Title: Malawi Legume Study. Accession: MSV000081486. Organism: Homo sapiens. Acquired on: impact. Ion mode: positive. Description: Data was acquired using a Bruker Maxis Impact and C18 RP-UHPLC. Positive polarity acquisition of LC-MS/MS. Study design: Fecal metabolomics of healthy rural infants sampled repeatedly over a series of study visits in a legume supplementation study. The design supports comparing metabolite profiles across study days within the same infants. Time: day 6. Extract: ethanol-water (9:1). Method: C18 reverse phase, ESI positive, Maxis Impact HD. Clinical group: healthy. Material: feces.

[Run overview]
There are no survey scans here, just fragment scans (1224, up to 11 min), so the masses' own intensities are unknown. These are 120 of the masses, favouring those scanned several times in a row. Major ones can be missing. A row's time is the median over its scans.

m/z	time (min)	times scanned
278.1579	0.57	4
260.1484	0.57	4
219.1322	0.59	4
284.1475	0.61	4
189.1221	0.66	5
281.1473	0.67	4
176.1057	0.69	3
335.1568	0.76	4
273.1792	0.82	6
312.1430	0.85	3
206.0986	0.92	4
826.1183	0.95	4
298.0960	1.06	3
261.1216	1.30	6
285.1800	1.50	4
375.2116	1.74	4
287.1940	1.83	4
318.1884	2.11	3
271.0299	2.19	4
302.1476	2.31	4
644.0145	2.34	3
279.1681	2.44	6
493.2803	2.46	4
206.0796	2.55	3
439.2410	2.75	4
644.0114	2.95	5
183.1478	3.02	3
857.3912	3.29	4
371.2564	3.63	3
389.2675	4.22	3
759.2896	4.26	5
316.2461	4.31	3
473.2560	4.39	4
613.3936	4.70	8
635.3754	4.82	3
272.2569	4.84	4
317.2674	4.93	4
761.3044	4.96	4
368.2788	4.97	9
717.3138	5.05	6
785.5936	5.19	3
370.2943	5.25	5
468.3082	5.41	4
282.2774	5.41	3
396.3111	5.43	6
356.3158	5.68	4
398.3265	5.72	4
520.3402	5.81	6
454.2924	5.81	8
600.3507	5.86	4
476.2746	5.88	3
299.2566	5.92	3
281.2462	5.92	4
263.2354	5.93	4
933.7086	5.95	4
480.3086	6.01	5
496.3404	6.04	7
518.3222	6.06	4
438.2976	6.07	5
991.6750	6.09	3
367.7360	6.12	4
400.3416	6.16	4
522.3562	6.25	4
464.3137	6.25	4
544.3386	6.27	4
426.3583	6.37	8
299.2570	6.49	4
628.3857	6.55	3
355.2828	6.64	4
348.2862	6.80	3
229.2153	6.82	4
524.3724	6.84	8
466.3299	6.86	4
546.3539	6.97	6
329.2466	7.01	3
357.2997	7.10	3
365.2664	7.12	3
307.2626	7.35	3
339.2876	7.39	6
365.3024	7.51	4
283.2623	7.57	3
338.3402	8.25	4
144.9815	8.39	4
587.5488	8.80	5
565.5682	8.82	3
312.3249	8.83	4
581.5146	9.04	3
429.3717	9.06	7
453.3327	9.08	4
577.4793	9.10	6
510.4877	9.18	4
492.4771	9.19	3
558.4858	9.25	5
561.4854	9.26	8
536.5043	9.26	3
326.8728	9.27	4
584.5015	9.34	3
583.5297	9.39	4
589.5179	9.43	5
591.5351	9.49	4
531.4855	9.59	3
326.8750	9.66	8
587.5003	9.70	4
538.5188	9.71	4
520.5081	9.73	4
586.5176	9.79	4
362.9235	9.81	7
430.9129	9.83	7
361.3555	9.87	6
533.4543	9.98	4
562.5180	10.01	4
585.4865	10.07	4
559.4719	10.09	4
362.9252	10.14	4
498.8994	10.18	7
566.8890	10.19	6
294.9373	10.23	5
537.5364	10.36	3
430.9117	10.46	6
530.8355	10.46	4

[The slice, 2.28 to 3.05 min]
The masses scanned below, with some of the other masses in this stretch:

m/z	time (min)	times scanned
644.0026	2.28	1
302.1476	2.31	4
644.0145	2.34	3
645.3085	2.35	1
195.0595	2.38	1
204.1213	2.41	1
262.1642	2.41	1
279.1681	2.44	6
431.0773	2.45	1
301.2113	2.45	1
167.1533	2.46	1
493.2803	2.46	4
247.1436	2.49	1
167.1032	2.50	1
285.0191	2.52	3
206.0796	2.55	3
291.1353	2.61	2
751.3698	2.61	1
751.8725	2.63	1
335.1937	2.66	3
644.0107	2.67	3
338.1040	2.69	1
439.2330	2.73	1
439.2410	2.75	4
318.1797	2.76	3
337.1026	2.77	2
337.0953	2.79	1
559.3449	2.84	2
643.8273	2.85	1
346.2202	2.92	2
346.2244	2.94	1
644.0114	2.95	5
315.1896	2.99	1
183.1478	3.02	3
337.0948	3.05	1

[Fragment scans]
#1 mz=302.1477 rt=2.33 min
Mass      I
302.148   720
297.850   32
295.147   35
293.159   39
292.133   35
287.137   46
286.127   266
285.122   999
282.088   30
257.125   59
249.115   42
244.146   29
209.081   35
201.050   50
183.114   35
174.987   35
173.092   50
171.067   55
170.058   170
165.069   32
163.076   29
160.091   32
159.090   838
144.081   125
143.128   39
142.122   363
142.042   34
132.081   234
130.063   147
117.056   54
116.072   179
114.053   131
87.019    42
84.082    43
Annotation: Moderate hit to trp-pro, NC(Cc1c[nH]c2ccccc12)C(=O)N1CCCC1C(=O)O; C16H19N3O3 as [M+H]+. The formula is firmer than the structure. Class: Carboxylic acids and derivatives.
Fragment ions:
132.081: C9H10N+
144.081: C10H10N+
159.090: C10H11N2+
170.058: C6H8N3O3+
285.122: C16H17N2O3+
302.148: C16H20N3O3+ precursor

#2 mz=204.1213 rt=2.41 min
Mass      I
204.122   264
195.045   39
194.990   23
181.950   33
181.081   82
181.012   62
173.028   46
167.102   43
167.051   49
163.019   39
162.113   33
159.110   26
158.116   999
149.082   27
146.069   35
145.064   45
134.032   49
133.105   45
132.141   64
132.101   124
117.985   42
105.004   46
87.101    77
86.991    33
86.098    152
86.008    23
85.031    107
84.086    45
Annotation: Ion formula C9H18NO4+; adduct and structure open. Likely class: Carboxylic acids and derivatives.
Fragment ions:
86.098: C5H12N+
132.101: C6H14NO2+
158.116: C8H16NO2+
204.122: C9H18NO4+ precursor

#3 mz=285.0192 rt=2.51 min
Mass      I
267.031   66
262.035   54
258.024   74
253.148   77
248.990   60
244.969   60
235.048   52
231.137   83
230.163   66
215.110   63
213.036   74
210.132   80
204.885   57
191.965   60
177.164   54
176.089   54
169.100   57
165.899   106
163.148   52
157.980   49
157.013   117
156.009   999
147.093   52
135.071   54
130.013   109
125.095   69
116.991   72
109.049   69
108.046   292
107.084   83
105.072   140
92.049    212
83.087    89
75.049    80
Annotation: [M+H]+ of C10H9ClN4O2S; best candidate, uncertain: Sulfachloropyridazine, Nc1ccc(S(=O)(=O)Nc2ccc(Cl)nn2)cc1. Likely class: Benzene and substituted derivatives.
Fragment ions:
92.049: C6H6N+
Candidates for C10H9ClN4O2S [M+H]+, with the chance of each:
58% Sulfachloropyridazine, Nc1ccc(S(=O)(=O)Nc2ccc(Cl)nn2)cc1
27% Sulfaclozine, Nc1ccc(S(=O)(=O)Nc2cncc(Cl)n2)cc1
4% sulfachlorpyrazine, Nc1ccc(S(=O)(=O)Nc2cnc(Cl)cn2)cc1
11% something else

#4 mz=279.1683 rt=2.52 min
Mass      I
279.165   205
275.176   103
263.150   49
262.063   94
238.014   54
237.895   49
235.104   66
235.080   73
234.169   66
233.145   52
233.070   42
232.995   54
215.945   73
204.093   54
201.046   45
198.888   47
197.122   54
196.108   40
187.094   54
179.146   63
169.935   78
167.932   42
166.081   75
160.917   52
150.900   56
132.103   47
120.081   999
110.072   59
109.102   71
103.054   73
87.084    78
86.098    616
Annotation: C15H23N2O3+; most likely C15H22N2O3 as [M+H]+. No structure assigned. Likely class: Carboxylic acids and derivatives.
Fragment ions:
86.098: C5H12N+
103.054: C8H7+
109.102: C8H13+
120.081: C8H10N+
132.103: C6H14NO2+
Candidates for C15H22N2O3 [M+H]+, with the chance of each:
15% H-Leu-Phe-OH, CC(C)CC(N)C(=O)NC(Cc1ccccc1)C(=O)O
4% H-Ile-Phe, CCC(C)C(N)C(=O)NC(Cc1ccccc1)C(=O)O
3% Phenylalanylisoleucine, CCC(C)C(NC(=O)C(N)Cc1ccccc1)C(=O)O
78% something else

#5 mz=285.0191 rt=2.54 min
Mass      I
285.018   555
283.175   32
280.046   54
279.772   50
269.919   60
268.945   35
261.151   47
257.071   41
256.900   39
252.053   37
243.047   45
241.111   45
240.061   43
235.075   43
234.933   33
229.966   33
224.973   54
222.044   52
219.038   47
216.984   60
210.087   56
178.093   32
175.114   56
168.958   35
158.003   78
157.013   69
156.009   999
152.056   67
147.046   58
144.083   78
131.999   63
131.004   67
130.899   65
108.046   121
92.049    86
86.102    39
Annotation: [M+H]+ of C10H9ClN4O2S; best candidate, uncertain: Sulfachloropyridazine, Nc1ccc(S(=O)(=O)Nc2ccc(Cl)nn2)cc1. Likely class: Benzene and substituted derivatives.
Fragment ions:
92.049: C6H6N+
158.003: C4H4N3O2S+
216.984: C7H6ClN2O2S+
222.044: C10H9ClN3O+
285.018: C10H10ClN4O2S+ precursor
Candidates for C10H9ClN4O2S [M+H]+, with the chance of each:
58% Sulfachloropyridazine, Nc1ccc(S(=O)(=O)Nc2ccc(Cl)nn2)cc1
34% Sulfaclozine, Nc1ccc(S(=O)(=O)Nc2cncc(Cl)n2)cc1
8% something else

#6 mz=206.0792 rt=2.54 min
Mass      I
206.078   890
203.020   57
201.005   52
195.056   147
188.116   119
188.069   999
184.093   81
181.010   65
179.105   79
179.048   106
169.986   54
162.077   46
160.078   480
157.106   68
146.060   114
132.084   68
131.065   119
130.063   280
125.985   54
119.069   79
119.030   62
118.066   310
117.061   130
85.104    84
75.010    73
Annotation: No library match. No confident formula. Losses from the precursor: H2O to 188.069, C2H4O2 to 146.060.

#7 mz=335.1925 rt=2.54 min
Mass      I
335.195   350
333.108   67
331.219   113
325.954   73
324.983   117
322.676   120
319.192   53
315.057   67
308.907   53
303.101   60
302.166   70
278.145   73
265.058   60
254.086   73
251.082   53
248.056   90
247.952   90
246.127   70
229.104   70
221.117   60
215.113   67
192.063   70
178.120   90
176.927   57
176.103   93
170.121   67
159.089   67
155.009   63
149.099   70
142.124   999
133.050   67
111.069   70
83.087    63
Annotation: C18H27N2O4+; most likely C18H26N2O4 as [M+H]+. No structure assigned. This scan alone may not settle the call.
Fragment ions:
133.050: C5H9O4+
142.124: C8H16NO+
155.009: C5H3N2O4+
192.063: C10H10NO3+
221.117: C13H17O3+
246.127: C18H16N+
335.195: C18H27N2O4+ precursor

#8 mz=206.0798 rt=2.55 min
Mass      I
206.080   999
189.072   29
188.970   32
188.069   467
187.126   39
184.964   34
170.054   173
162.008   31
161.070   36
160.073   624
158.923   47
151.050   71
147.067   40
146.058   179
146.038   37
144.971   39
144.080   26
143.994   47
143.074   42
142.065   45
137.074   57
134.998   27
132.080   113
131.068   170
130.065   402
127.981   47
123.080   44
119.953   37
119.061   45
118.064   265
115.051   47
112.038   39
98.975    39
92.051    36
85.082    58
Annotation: [M+H]+ of C11H11NO3; best candidate, uncertain: Indolelactic acid, O=C(O)C(O)Cc1c[nH]c2ccccc12. Likely class: Indoles and derivatives.
Fragment ions:
112.038: C5H6NO2+
118.064: C8H8N+
123.080: C8H11O+
130.065: C9H8N+
132.080: C9H10N+
142.065: C10H8N+
144.080: C10H10N+
146.058: C9H8NO+
188.069: C11H10NO2+
206.080: C11H12NO3+ precursor
Candidates for C11H11NO3 [M+H]+, with the chance of each:
63% Indolelactic acid, O=C(O)C(O)Cc1c[nH]c2ccccc12
10% 2-hydroxy-3-(1H-indol-7-yl)propanoic acid, O=C(O)C(O)Cc1cccc2cc[nH]c12
27% something else

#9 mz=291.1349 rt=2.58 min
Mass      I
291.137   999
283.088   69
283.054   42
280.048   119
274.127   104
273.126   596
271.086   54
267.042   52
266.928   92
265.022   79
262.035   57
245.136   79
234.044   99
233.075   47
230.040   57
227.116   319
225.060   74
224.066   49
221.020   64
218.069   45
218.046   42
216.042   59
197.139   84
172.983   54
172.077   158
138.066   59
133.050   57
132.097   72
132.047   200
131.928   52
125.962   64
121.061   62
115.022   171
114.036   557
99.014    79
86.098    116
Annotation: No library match. Tentative formulas, best first: C12H23N2O4S+, score 0.23. Losses from the precursor: H2O to 273.126. Fragments with one fitting formula: 86.098 C5H12N+. Commonly read as 86.098 (leucine or isoleucine immonium), though other structures fit.

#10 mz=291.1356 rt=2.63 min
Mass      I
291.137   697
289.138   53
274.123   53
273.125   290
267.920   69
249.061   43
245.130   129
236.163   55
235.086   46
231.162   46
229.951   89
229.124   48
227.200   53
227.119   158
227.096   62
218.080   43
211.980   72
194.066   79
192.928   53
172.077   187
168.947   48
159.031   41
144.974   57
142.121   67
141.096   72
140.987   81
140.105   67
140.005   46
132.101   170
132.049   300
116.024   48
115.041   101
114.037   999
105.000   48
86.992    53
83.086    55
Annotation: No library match. Tentative formulas, best first: C12H23N2O4S+, score 0.34. Losses from the precursor: H2O to 273.125, CH2O2 to 245.130, CH2O2 + H2O to 227.119. Fragments with one fitting formula: 83.086 C6H11+.

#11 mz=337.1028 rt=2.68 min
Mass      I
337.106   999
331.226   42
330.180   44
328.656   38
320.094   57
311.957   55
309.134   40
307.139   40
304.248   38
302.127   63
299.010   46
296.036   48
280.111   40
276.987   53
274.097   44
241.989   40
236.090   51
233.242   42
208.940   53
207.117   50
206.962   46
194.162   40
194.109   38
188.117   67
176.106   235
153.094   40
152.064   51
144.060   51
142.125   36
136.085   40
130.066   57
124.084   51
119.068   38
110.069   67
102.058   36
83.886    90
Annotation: Ion formula C18H18NaO5+; adduct and structure open. This ion alone may not settle the call.

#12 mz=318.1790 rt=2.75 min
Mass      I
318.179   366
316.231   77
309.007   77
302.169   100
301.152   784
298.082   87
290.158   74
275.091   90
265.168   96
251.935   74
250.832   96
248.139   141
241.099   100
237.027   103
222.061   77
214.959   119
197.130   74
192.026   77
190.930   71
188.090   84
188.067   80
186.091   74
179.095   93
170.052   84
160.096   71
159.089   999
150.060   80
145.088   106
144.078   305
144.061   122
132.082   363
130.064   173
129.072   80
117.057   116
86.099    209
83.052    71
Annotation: C17H24N3O3+; most likely C17H23N3O3 as [M+H]+. No structure assigned. Likely class: Carboxylic acids and derivatives.
Fragment ions:
130.064: C9H8N+
132.082: C9H10N+
160.096: C7H14NO3+
186.091: C12H12NO+
241.099: C14H13N2O2+
248.139: C13H18N3O2+
301.152: C17H21N2O3+
318.179: C17H24N3O3+ precursor

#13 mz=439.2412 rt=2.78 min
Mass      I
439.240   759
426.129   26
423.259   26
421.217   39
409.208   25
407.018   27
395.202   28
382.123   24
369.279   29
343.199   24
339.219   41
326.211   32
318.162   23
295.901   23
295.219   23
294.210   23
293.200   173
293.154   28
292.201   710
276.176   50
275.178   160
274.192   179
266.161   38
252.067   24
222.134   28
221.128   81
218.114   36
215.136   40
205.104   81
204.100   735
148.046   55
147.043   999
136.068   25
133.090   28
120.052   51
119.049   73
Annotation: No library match. Tentative formulas, best first: C22H35N2O7+, score 0.26.

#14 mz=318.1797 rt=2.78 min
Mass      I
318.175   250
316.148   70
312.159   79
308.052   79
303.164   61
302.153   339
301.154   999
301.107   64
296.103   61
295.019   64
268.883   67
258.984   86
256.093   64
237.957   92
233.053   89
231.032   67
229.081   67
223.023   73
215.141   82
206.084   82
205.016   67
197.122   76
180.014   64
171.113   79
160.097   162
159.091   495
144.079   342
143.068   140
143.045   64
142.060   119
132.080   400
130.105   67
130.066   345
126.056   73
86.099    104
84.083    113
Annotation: C17H24N3O3+; most likely C17H23N3O3 as [M+H]+. No structure assigned. Likely class: Carboxylic acids and derivatives.
Fragment ions:
126.056: C6H8NO2+
130.066: C9H8N+
132.080: C9H10N+
142.060: C5H8N3O2+
143.045: C5H7N2O3+
144.079: C10H10N+
159.091: C10H11N2+
160.097: C7H14NO3+
171.113: C8H15N2O2+
301.154: C17H21N2O3+
Candidates for C17H23N3O3 [M+H]+, with the chance of each:
40% tryptophylisoleucine, CCC(C)C(NC(=O)C(N)Cc1c[nH]c2ccccc12)C(=O)O
16% CC(C)CC(NC(=O)C(N)Cc1c[nH]c2ccccc12)C(=O)O
3% NC(Cc1c[nH]c2ccccc12)C(=O)NCCCCCC(=O)O
41% something else

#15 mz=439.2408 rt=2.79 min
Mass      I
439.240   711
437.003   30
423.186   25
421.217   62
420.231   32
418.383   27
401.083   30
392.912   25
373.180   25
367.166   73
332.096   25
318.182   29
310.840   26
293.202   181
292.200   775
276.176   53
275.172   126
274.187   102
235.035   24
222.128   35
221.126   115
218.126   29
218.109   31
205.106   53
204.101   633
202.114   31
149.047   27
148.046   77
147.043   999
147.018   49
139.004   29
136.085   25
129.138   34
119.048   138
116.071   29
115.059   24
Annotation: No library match. Tentative formulas, best first: C22H35N2O7+, score 0.23.

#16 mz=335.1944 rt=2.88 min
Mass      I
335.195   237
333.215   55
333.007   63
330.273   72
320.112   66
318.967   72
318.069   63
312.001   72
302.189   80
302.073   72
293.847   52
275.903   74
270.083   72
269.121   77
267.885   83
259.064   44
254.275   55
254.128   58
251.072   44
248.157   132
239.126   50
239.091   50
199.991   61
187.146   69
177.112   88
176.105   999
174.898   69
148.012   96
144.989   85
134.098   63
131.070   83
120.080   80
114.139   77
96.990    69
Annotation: C18H27N2O4+; most likely C18H26N2O4 as [M+H]+. No structure assigned. This scan alone may not settle the call.
Fragment ions:
96.990: C4HO3+
120.080: C8H10N+
131.070: C6H11O3+
187.146: C14H19+
239.126: C13H19O4+
335.195: C18H27N2O4+ precursor

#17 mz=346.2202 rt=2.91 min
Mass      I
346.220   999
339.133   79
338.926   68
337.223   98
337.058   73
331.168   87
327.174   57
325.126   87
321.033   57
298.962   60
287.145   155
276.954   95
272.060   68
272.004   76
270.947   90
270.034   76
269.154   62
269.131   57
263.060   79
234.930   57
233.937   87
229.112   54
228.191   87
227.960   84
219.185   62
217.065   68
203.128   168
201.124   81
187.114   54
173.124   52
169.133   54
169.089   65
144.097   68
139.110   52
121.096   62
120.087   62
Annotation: Ion formula probably C17H32NO6+. This scan alone may not settle the call.

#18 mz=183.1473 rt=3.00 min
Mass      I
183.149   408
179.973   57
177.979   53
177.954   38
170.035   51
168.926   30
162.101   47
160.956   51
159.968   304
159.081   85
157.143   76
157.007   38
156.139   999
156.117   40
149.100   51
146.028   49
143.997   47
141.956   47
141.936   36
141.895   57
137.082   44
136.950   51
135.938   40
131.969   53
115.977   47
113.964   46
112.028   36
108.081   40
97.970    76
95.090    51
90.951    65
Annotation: C10H19N2O+; most likely C10H18N2O as [M+H]+. No structure assigned. This scan alone may not settle the call.
Fragment ions:
156.139: C9H18NO+
183.149: C10H19N2O+ precursor

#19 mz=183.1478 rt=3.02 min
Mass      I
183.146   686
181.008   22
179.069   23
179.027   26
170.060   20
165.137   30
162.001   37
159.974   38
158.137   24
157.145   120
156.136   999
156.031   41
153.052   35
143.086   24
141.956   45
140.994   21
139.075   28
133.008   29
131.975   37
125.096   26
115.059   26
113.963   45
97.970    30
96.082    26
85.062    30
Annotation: C10H19N2O+; most likely C10H18N2O as [M+H]+. No structure assigned. This scan alone may not settle the call.
Fragment ions:
156.136: C9H18NO+

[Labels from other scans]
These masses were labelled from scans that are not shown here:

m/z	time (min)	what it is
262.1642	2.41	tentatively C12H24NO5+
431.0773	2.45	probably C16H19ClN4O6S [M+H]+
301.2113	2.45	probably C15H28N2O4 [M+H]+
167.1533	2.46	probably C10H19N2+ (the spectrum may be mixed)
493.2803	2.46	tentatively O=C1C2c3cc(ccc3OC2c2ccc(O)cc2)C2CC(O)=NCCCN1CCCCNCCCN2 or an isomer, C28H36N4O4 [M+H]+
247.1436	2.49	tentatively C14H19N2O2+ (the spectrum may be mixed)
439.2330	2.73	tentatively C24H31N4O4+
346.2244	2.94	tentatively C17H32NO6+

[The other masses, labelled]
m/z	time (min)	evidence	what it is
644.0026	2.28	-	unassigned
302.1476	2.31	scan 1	tentatively trp-pro or an isomer, C16H19N3O3 [M+H]+
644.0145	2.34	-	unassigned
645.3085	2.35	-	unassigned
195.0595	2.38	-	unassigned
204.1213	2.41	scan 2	C9H18NO4+
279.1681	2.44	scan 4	probably C15H22N2O3 [M+H]+
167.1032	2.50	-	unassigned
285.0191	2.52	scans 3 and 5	tentatively Sulfachloropyridazine, C10H9ClN4O2S [M+H]+, often an added standard
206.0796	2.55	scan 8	tentatively Indolelactic acid, C11H11NO3 [M+H]+
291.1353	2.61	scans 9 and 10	unassigned
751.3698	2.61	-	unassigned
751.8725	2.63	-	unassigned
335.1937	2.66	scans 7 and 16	probably C18H26N2O4 [M+H]+
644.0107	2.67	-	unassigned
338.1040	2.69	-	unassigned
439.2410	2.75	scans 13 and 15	unassigned
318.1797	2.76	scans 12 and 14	probably C17H23N3O3 [M+H]+
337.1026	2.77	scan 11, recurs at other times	probably C18H18NaO5+ (perhaps background, or a peak's tail)
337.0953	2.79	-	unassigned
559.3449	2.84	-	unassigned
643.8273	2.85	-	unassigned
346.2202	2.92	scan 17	tentatively C17H32NO6+
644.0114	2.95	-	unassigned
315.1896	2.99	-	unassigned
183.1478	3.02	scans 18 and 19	probably C10H18N2O [M+H]+
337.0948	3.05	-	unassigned